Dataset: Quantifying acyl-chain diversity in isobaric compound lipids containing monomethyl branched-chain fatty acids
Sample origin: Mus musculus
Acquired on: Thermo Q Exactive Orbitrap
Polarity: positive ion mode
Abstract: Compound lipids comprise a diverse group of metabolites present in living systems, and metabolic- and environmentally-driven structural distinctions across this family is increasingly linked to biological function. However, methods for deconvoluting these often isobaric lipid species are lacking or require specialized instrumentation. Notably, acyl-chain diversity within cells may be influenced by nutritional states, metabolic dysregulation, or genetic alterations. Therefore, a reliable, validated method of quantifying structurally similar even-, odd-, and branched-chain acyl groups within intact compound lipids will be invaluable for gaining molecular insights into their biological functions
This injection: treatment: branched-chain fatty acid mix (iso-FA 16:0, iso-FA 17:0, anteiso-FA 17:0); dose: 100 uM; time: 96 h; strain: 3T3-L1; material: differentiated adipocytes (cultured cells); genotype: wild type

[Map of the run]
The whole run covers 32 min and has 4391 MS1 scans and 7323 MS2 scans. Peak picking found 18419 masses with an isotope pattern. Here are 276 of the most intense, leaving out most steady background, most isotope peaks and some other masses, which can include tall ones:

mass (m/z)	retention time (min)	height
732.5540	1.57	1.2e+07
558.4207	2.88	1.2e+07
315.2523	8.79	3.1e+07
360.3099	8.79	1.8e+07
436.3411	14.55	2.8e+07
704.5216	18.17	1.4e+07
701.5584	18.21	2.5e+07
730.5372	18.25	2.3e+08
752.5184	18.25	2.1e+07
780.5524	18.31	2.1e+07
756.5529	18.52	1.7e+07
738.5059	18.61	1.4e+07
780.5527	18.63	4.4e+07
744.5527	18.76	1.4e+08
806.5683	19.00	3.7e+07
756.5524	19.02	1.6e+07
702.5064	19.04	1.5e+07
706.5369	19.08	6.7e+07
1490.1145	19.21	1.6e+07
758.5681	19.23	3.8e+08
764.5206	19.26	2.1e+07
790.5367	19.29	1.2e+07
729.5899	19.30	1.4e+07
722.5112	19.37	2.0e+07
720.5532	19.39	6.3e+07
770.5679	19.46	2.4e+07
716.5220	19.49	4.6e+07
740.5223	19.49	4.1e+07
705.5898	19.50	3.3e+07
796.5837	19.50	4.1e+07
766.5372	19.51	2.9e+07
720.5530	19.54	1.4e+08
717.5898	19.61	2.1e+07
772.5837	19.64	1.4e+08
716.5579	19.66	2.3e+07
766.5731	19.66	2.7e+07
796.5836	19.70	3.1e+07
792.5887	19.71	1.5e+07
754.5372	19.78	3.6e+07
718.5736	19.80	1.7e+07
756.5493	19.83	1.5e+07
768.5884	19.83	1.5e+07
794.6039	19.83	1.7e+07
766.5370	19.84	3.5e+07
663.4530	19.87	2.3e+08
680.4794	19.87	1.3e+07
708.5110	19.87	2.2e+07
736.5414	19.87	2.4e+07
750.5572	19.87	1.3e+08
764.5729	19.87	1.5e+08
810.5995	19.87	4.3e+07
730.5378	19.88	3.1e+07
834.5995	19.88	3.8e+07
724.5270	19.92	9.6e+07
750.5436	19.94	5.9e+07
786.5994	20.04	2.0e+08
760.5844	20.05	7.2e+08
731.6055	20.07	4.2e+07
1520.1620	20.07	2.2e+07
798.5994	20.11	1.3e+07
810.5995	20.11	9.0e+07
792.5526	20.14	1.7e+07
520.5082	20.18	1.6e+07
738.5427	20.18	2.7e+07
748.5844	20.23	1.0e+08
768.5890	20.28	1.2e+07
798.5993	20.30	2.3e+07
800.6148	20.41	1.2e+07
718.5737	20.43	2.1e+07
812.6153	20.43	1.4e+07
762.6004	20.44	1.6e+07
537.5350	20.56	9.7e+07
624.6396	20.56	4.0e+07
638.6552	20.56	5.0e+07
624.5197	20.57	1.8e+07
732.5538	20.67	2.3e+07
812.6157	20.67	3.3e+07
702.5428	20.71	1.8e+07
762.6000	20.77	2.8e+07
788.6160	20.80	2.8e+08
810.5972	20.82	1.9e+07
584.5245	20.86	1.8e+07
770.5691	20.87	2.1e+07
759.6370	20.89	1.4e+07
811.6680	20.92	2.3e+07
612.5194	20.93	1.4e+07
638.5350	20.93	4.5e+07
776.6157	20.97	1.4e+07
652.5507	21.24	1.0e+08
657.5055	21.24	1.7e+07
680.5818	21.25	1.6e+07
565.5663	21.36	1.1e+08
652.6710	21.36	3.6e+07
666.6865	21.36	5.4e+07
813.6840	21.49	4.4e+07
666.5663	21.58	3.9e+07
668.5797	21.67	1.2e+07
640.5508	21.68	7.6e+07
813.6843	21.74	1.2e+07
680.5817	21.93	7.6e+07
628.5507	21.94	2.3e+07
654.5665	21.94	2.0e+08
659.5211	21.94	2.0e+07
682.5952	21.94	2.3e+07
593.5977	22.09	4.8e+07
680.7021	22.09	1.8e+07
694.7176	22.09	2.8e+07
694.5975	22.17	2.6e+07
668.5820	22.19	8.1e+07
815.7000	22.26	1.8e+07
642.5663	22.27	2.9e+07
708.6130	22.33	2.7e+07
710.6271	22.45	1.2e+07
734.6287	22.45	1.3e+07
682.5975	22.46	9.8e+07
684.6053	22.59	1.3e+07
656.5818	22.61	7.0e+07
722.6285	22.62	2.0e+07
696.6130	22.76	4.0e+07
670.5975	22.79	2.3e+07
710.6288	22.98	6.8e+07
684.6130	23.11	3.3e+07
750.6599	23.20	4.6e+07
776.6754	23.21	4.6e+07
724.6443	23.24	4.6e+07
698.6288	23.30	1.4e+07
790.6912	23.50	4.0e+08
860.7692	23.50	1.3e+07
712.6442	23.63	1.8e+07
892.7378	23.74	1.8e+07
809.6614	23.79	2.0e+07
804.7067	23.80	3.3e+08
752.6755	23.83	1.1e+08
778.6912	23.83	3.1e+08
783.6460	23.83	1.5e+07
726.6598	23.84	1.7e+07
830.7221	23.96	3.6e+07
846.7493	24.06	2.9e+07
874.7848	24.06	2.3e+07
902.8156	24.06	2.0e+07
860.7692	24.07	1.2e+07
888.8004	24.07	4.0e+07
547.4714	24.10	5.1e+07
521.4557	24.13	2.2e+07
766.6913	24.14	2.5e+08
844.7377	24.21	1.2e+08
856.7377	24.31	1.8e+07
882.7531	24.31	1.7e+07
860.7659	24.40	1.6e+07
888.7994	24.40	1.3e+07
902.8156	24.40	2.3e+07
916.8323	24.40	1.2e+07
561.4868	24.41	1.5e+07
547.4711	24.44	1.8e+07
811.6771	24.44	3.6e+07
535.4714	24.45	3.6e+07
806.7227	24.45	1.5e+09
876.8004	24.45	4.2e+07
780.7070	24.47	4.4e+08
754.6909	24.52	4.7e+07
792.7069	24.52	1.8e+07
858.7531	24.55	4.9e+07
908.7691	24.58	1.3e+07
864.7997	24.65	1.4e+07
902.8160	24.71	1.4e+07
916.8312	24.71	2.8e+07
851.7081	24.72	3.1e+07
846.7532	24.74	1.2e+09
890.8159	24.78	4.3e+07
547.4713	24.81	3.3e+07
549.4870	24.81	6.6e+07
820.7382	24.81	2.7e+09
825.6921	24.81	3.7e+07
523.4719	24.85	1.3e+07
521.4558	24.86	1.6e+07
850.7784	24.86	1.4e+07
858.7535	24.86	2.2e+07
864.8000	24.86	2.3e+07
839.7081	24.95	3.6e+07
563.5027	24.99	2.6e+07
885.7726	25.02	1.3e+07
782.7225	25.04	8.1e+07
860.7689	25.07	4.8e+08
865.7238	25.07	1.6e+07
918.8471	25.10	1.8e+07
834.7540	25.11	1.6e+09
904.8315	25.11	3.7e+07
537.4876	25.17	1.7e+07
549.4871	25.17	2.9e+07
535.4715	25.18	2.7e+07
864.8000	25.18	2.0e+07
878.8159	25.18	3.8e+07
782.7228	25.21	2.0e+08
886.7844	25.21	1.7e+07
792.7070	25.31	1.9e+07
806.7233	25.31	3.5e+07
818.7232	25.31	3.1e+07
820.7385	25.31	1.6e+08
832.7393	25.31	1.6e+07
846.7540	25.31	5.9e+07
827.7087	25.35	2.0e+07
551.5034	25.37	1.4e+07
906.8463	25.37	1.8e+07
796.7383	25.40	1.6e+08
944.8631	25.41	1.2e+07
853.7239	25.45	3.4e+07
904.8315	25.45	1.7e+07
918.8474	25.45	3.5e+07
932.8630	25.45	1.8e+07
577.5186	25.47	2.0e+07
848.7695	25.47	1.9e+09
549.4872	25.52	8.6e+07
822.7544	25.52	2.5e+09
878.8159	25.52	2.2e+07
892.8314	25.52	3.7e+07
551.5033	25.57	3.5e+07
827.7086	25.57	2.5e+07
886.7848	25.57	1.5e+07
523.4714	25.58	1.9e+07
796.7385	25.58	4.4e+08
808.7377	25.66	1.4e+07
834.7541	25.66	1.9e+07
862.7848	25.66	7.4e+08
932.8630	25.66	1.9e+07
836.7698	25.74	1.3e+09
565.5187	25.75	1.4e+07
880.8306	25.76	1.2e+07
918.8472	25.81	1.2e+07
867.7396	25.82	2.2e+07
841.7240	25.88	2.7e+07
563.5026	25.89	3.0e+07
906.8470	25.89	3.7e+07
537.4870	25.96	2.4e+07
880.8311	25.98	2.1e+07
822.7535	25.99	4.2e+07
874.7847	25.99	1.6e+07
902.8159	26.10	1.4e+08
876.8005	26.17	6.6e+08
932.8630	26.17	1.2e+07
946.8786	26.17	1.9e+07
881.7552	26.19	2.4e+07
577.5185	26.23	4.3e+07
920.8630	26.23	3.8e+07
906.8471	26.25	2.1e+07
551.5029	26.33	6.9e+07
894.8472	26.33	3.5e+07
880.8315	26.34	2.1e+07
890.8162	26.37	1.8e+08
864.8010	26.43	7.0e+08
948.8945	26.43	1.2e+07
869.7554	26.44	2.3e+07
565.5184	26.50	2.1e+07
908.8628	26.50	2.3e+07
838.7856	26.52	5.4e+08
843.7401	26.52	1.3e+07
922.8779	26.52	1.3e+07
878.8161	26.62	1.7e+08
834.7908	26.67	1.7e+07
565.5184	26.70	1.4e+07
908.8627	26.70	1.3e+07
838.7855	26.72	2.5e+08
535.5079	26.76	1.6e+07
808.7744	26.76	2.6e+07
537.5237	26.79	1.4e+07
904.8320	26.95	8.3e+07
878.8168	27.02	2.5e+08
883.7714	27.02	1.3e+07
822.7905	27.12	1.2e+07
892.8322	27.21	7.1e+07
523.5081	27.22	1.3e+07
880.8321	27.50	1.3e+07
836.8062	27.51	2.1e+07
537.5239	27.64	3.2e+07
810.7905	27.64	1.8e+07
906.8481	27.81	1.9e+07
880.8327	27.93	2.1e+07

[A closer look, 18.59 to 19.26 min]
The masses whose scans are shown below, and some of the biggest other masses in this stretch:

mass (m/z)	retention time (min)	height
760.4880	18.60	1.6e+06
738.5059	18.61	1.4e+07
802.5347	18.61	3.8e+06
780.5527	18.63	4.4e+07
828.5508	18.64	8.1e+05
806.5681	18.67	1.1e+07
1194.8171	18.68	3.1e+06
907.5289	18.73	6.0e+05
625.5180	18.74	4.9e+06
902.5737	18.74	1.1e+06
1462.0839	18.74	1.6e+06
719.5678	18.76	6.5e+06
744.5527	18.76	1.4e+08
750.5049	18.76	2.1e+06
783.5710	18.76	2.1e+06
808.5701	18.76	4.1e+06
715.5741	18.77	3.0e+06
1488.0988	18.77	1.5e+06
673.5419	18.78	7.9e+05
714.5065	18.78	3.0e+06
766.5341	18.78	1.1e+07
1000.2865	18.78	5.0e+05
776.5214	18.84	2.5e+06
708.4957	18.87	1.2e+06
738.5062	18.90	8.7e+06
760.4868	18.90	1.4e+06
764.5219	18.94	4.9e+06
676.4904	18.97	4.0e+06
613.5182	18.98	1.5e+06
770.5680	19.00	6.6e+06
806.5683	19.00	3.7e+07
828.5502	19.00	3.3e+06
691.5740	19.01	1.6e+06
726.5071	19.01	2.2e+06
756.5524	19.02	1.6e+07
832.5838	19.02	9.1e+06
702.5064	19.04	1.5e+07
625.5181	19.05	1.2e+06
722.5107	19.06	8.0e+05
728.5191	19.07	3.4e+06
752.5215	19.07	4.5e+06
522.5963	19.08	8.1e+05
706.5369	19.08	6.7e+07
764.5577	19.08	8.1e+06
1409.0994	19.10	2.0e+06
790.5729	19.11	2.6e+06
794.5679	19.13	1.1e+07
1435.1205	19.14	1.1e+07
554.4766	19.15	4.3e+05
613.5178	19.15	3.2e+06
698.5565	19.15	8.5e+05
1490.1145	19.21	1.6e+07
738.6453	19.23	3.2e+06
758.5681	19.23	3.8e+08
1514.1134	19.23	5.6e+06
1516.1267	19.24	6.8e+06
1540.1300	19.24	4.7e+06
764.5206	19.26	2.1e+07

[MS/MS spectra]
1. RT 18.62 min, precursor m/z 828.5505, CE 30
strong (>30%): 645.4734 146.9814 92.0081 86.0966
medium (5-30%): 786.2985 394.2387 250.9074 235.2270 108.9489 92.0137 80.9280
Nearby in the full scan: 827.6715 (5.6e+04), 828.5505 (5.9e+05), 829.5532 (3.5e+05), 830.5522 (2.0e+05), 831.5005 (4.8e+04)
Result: Likely the lipid PC 38:6 (C46H80NO8P, [M+Na]+). This scan alone may not settle the call.
Peak formulas, by exact mass:
  86.0966: C5H12N+
  146.9814: C2H5NaO4P+

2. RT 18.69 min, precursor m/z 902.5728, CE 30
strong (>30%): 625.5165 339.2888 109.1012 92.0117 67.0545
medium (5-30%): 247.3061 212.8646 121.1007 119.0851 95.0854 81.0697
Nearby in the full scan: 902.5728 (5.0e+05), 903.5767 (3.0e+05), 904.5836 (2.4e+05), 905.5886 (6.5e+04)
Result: Level 3: PI 38:5 | C47H81O13P | [M+NH4]+. Only the total of carbons and double bonds is known.
Peak formulas, by exact mass:
  67.0545: C5H7+
  81.0697: C6H9+
  95.0854: C7H11+
  109.1012: C8H13+
  119.0851: C9H11+
  121.1007: C9H13+
  339.2888: C21H39O3+

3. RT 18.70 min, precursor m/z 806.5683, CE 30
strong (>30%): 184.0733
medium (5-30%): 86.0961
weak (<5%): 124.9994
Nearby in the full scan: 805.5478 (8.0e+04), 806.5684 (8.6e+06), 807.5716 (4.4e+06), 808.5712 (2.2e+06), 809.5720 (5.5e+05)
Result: Comes out with scan 1, and together they fit one molecule, C46H80NO8P, as [M+Na]+ there and [M+H]+ here. Lipid PC 38:6 (C46H80NO8P, [M+H]+); chains and positions are not fixed.
Peak formulas, by exact mass:
  86.0961: C5H12N+
  184.0733: C5H15NO4P+

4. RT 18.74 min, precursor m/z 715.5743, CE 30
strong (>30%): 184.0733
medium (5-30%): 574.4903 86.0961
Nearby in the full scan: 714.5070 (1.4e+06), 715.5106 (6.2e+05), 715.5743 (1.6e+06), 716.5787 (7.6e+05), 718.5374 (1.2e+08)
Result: Level 3: SM 35:2;O2 | C40H79N2O6P | [M+H]+. Sum composition; the individual chains are not resolved.
Peak formulas, by exact mass:
  86.0961: C5H12N+
  184.0733: C5H15NO4P+

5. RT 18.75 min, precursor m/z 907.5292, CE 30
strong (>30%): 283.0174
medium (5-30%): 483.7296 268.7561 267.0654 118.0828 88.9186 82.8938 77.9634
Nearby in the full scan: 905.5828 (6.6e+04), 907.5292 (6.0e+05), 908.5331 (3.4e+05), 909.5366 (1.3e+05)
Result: Elutes with scan 2, and together they fit one molecule, C47H81O13P, as [M+NH4]+ there and [M+Na]+ here. Likely the lipid PI 38:5 (C47H81O13P, [M+Na]+).
Peak formulas, by exact mass:
  267.0654: C16H11O4+
  283.0174: C6H13NaO9P+

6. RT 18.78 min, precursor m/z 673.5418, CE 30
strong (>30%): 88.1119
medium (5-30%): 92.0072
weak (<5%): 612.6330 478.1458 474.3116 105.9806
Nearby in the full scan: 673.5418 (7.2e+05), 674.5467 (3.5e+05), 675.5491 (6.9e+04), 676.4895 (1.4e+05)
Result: Small ions: 88.1119 C5H14N+. Candidate ion formulas, none certain: C41H74N2O3P+, score 0.10.

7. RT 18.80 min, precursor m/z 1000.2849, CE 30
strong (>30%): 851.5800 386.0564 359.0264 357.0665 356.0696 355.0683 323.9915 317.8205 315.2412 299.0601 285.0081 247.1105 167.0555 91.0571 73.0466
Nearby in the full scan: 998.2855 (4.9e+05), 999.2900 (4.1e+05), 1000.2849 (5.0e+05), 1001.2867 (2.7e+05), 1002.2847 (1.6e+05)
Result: Likely siloxane background ion. This scan alone may not settle the call.

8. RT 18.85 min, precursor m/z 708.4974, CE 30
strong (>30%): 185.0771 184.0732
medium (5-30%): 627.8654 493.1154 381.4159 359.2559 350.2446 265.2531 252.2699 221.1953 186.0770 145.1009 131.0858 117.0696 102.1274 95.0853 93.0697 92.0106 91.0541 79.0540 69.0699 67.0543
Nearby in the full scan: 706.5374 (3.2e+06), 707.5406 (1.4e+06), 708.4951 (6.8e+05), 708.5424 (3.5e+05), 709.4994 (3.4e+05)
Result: ether phosphatidylcholine; PC O-32:6; C40H70NO7P; [M+H]+. Only the total of carbons and double bonds is known.
Peak formulas, by exact mass:
  67.0543: C5H7+
  69.0699: C5H9+
  79.0540: C6H7+
  91.0541: C7H7+
  93.0697: C7H9+
  95.0853: C7H11+
  102.1274: C6H16N+
  117.0696: C9H9+
  131.0858: C10H11+
  145.1009: C11H13+
  184.0732: C5H15NO4P+
  350.2446: C17H37NO4P+
  359.2559: C23H35O3+

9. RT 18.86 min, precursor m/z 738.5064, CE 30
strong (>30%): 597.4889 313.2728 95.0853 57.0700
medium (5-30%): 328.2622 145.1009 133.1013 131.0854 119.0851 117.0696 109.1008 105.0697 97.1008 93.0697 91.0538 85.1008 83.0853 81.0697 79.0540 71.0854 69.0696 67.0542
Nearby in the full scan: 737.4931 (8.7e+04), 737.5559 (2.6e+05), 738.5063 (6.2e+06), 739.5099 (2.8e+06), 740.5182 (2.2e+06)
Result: Level 3: PE 36:5 | C41H72NO8P | [M+H]+. Only the total of carbons and double bonds is known.
Peak formulas, by exact mass:
  57.0700: C4H9+
  67.0542: C5H7+
  69.0696: C5H9+
  71.0854: C5H11+
  79.0540: C6H7+
  81.0697: C6H9+
  83.0853: C6H11+
  85.1008: C6H13+
  91.0538: C7H7+
  93.0697: C7H9+
  95.0853: C7H11+
  97.1008: C7H13+
  105.0697: C8H9+
  109.1008: C8H13+
  117.0696: C9H9+
  119.0851: C9H11+
  131.0854: C10H11+
  133.1013: C10H13+
  145.1009: C11H13+
  313.2728: C19H37O3+
  328.2622: C22H34NO+

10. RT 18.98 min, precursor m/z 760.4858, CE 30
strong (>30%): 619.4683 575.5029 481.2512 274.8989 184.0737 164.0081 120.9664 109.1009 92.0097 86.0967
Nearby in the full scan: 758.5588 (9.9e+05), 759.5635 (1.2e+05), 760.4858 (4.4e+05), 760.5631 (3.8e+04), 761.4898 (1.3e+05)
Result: Appears at about the same time as scan 9, and the two masses fit one molecule, C41H72NO8P, as [M+H]+ there and [M+Na]+ here. The ion is then C41H72NNaO8P+.
Peak formulas, by exact mass:
  86.0967: C5H12N+
  92.0097: C3H3NNaO+
  109.1009: C8H13+
  164.0081: C2H8NNaO4P+
  575.5029: C37H67O4+

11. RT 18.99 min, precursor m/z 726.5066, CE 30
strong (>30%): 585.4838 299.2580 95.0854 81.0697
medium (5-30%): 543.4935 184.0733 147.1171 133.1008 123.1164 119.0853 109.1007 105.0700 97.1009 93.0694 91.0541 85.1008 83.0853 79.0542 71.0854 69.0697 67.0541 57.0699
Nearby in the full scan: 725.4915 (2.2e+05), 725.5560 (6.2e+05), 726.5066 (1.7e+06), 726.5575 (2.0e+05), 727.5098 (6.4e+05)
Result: The ion is C40H73NO8P+.
Peak formulas, by exact mass:
  57.0699: C4H9+
  67.0541: C5H7+
  69.0697: C5H9+
  71.0854: C5H11+
  79.0542: C6H7+
  81.0697: C6H9+
  83.0853: C6H11+
  85.1008: C6H13+
  91.0541: C7H7+
  93.0694: C7H9+
  95.0854: C7H11+
  97.1009: C7H13+
  105.0700: C8H9+
  109.1007: C8H13+
  119.0853: C9H11+
  123.1164: C9H15+
  133.1008: C10H13+
  147.1171: C11H15+
  184.0733: C5H15NO4P+
  299.2580: C18H35O3+

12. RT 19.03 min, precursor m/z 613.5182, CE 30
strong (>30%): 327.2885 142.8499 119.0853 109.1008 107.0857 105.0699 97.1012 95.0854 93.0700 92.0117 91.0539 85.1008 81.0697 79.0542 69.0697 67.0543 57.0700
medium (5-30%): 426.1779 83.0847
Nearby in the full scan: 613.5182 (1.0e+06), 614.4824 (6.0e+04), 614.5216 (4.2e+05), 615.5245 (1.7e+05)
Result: Tentative composition C40H69O4+.
Peak formulas, by exact mass:
  57.0700: C4H9+
  67.0543: C5H7+
  69.0697: C5H9+
  79.0542: C6H7+
  81.0697: C6H9+
  83.0847: C6H11+
  85.1008: C6H13+
  91.0539: C7H7+
  93.0700: C7H9+
  95.0854: C7H11+
  97.1012: C7H13+
  105.0699: C8H9+
  107.0857: C8H11+
  109.1008: C8H13+
  119.0853: C9H11+
  327.2885: C20H39O3+

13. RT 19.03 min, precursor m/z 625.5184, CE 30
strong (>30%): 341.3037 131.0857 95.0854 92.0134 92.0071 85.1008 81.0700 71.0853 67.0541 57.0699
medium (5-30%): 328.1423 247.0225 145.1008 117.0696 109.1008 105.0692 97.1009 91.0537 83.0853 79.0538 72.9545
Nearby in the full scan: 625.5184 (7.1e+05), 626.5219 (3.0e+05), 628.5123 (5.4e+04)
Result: Tentative composition C41H69O4+.
Peak formulas, by exact mass:
  57.0699: C4H9+
  67.0541: C5H7+
  71.0853: C5H11+
  79.0538: C6H7+
  81.0700: C6H9+
  83.0853: C6H11+
  85.1008: C6H13+
  91.0537: C7H7+
  95.0854: C7H11+
  97.1009: C7H13+
  105.0692: C8H9+
  109.1008: C8H13+
  117.0696: C9H9+
  131.0857: C10H11+
  145.1008: C11H13+
  341.3037: C21H41O3+

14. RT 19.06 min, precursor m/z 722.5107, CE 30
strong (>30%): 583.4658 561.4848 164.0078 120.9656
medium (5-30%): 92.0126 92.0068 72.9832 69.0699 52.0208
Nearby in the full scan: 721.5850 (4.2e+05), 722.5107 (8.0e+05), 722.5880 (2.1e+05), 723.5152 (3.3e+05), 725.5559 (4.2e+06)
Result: Tentative composition C41H73NO7P+. This scan alone may not settle the call.

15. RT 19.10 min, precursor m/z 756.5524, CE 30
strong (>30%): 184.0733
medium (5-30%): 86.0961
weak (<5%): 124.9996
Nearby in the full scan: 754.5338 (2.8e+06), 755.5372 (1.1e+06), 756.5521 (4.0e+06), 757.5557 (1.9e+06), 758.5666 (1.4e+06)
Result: Ion C42H79NO8P+, likely [M+H]+ of C42H78NO8P; structure open. Class: Glycerophospholipids.
Peak formulas, by exact mass:
  86.0961: C5H12N+
  184.0733: C5H15NO4P+

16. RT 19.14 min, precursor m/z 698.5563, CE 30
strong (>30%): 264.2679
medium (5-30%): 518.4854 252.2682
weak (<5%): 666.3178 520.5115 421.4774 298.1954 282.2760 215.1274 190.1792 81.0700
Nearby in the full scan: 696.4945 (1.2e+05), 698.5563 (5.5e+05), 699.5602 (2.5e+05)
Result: The fragments point to hexosylceramide: HexCer 18:1;O2/16:1, C40H75NO8, [M+H]+.
Peak formulas, by exact mass:
  81.0700: C6H9+
  215.1274: C11H19O4+
  252.2682: C17H34N+
  264.2679: C18H34N+

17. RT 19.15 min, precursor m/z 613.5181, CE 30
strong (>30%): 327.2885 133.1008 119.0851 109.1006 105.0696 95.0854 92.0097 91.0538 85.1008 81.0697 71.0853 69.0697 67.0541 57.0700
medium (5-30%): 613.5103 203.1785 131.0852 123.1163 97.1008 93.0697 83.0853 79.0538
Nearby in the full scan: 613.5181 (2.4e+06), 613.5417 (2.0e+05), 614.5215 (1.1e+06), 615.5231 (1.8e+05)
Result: The ion is C40H69O4+. Class: Glycerolipids.
Peak formulas, by exact mass:
  57.0700: C4H9+
  67.0541: C5H7+
  69.0697: C5H9+
  71.0853: C5H11+
  79.0538: C6H7+
  81.0697: C6H9+
  83.0853: C6H11+
  85.1008: C6H13+
  91.0538: C7H7+
  93.0697: C7H9+
  95.0854: C7H11+
  97.1008: C7H13+
  105.0696: C8H9+
  109.1006: C8H13+
  119.0851: C9H11+
  123.1163: C9H15+
  131.0852: C10H11+
  133.1008: C10H13+
  203.1785: C15H23+
  327.2885: C20H39O3+
  613.5103: C40H69O4+ (precursor)

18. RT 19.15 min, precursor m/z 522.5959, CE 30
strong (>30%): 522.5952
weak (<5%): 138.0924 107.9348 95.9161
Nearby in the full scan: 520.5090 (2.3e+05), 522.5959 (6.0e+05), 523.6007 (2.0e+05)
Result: Tentative composition C36H76N+.

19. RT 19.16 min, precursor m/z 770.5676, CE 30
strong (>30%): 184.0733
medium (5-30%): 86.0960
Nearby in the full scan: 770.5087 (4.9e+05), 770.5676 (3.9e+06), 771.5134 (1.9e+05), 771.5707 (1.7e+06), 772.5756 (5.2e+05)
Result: Tentative composition C43H81NO8P+.
Peak formulas, by exact mass:
  86.0960: C5H12N+
  184.0733: C5H15NO4P+

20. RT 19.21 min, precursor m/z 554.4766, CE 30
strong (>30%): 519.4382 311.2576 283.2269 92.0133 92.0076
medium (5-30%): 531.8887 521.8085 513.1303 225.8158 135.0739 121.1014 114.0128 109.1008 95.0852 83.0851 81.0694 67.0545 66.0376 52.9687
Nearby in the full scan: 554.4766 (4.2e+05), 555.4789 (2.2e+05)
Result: The ion is C33H64NO5+. Class: Glycerolipids.
Peak formulas, by exact mass:
  67.0545: C5H7+
  81.0694: C6H9+
  83.0851: C6H11+
  95.0852: C7H11+
  109.1008: C8H13+
  121.1014: C9H13+
  283.2269: C17H31O3+
  311.2576: C19H35O3+
  519.4382: C33H59O4+

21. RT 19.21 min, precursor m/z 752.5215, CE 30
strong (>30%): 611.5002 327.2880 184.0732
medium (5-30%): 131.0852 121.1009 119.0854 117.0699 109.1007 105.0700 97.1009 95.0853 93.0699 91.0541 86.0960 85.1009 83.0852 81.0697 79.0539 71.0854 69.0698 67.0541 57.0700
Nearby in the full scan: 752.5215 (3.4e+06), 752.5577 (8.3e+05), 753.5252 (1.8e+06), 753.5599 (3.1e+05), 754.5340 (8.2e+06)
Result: The ion is C42H75NO8P+. Class: Glycerophospholipids.
Peak formulas, by exact mass:
  57.0700: C4H9+
  67.0541: C5H7+
  69.0698: C5H9+
  71.0854: C5H11+
  79.0539: C6H7+
  81.0697: C6H9+
  83.0852: C6H11+
  85.1009: C6H13+
  86.0960: C5H12N+
  91.0541: C7H7+
  93.0699: C7H9+
  95.0853: C7H11+
  97.1009: C7H13+
  105.0700: C8H9+
  109.1007: C8H13+
  117.0699: C9H9+
  119.0854: C9H11+
  121.1009: C9H13+
  131.0852: C10H11+
  184.0732: C5H15NO4P+
  327.2880: C20H39O3+

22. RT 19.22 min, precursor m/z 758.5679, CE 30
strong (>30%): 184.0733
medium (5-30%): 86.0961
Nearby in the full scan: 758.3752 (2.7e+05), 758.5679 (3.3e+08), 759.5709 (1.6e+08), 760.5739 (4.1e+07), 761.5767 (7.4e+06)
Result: Lipid PC 34:2 (C42H80NO8P, [M+H]+); chains and positions are not fixed.
Peak formulas, by exact mass:
  86.0961: C5H12N+
  184.0733: C5H15NO4P+

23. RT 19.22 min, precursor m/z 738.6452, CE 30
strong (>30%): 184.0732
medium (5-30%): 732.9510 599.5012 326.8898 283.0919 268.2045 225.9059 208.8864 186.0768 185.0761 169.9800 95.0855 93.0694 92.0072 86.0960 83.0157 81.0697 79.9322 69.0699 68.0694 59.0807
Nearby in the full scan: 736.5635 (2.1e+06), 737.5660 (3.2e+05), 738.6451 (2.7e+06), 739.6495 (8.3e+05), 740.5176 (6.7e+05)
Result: Small ions: 95.0855 C7H11+, 93.0694 C7H9+, 86.0960 C5H12N+, 81.0697 C6H9+, 69.0699 C5H9+.

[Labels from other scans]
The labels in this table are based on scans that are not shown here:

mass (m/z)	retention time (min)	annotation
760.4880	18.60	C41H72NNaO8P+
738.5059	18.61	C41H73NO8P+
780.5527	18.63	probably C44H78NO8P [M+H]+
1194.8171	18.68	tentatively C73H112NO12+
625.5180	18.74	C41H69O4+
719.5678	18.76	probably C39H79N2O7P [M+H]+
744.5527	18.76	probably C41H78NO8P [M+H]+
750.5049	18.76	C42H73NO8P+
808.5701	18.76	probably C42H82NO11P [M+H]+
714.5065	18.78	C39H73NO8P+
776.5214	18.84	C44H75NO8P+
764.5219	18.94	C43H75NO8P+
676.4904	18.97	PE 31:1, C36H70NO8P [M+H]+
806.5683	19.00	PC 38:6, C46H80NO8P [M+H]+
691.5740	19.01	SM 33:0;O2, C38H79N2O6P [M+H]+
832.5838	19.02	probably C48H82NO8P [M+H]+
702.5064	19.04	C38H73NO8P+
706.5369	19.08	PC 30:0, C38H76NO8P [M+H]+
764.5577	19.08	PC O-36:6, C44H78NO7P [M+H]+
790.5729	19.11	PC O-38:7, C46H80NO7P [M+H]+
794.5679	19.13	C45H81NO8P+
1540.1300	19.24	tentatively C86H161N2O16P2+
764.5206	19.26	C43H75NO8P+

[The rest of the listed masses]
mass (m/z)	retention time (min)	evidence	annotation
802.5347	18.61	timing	probably [M+Na]+ of the molecule that gives 780.5527 (C44H78NO8P)
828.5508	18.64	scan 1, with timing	probably [M+Na]+ of the molecule that gives 806.5681 (PC 38:6)
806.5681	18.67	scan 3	PC 38:6, C46H80NO8P [M+H]+
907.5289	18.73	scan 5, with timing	probably [M+Na]+ of the molecule that gives 902.5737 (PI 38:5)
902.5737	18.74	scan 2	PI 38:5, C47H81O13P [M+NH4]+
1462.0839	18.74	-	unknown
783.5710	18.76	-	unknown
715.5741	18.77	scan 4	SM 35:2;O2, C40H79N2O6P [M+H]+
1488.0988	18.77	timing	probably [2M+H]+ of the molecule that gives 744.5527 (C41H78NO8P)
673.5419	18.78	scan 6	unknown
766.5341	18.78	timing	probably [M+Na]+ of the molecule that gives 744.5527 (C41H78NO8P)
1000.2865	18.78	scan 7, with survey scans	probably an isotope peak of 998.2861
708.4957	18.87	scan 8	PC O-32:6, C40H70NO7P [M+H]+
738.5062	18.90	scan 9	PE 36:5, C41H72NO8P [M+H]+
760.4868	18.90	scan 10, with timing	probably [M+Na]+ of the molecule that gives 738.5062 (PE 36:5)
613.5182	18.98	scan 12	tentatively C40H69O4+
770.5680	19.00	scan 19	tentatively C43H81NO8P+
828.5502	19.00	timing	probably [M+Na]+ of the molecule that gives 806.5683 (PC 38:6)
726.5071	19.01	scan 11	C40H73NO8P+
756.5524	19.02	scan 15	probably C42H78NO8P [M+H]+
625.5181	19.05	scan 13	tentatively C41H69O4+
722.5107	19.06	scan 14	tentatively C41H73NO7P+
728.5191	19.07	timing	probably [M+Na]+ of the molecule that gives 706.5369 (PC 30:0)
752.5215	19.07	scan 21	C42H75NO8P+
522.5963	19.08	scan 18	tentatively C36H76N+
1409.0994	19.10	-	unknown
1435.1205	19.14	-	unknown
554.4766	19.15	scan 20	C33H64NO5+
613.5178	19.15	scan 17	C40H69O4+
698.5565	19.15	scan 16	HexCer 18:1;O2/16:1, C40H75NO8 [M+H]+
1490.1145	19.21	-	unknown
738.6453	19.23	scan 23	unknown
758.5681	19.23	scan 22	PC 34:2, C42H80NO8P [M+H]+
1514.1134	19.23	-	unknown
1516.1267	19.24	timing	probably [2M+H]+ of the molecule that gives 758.5681 (PC 34:2)

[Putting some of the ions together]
- At 18.63 min, 2 masses probably come from one molecule, C44H78NO8P: 780.5527 [M+H]+ and 802.5347 [M+Na]+.
- At 18.67 min, 2 masses probably come from one molecule, PC 38:6 (C46H80NO8P): 806.5681 [M+H]+ and 828.5508 [M+Na]+.
- At 18.74 min, 2 masses probably come from one molecule, PI 38:5 (C47H81O13P): 902.5737 [M+NH4]+ and 907.5289 [M+Na]+.
- At 18.76 min, 3 masses probably come from one molecule, C41H78NO8P: 744.5527 [M+H]+, 766.5341 [M+Na]+ and 1488.0988 [2M+H]+.
- At 18.90 min, 2 masses probably come from one molecule, PE 36:5 (C41H72NO8P): 738.5062 [M+H]+ and 760.4868 [M+Na]+.
- At 19.00 min, 2 masses probably come from one molecule, PC 38:6 (C46H80NO8P): 806.5683 [M+H]+ and 828.5502 [M+Na]+.
- At 19.08 min, 2 masses probably come from one molecule, PC 30:0 (C38H76NO8P): 706.5369 [M+H]+ and 728.5191 [M+Na]+.
- At 19.23 min, 2 masses probably come from one molecule, PC 34:2 (C42H80NO8P): 758.5681 [M+H]+ and 1516.1267 [2M+H]+.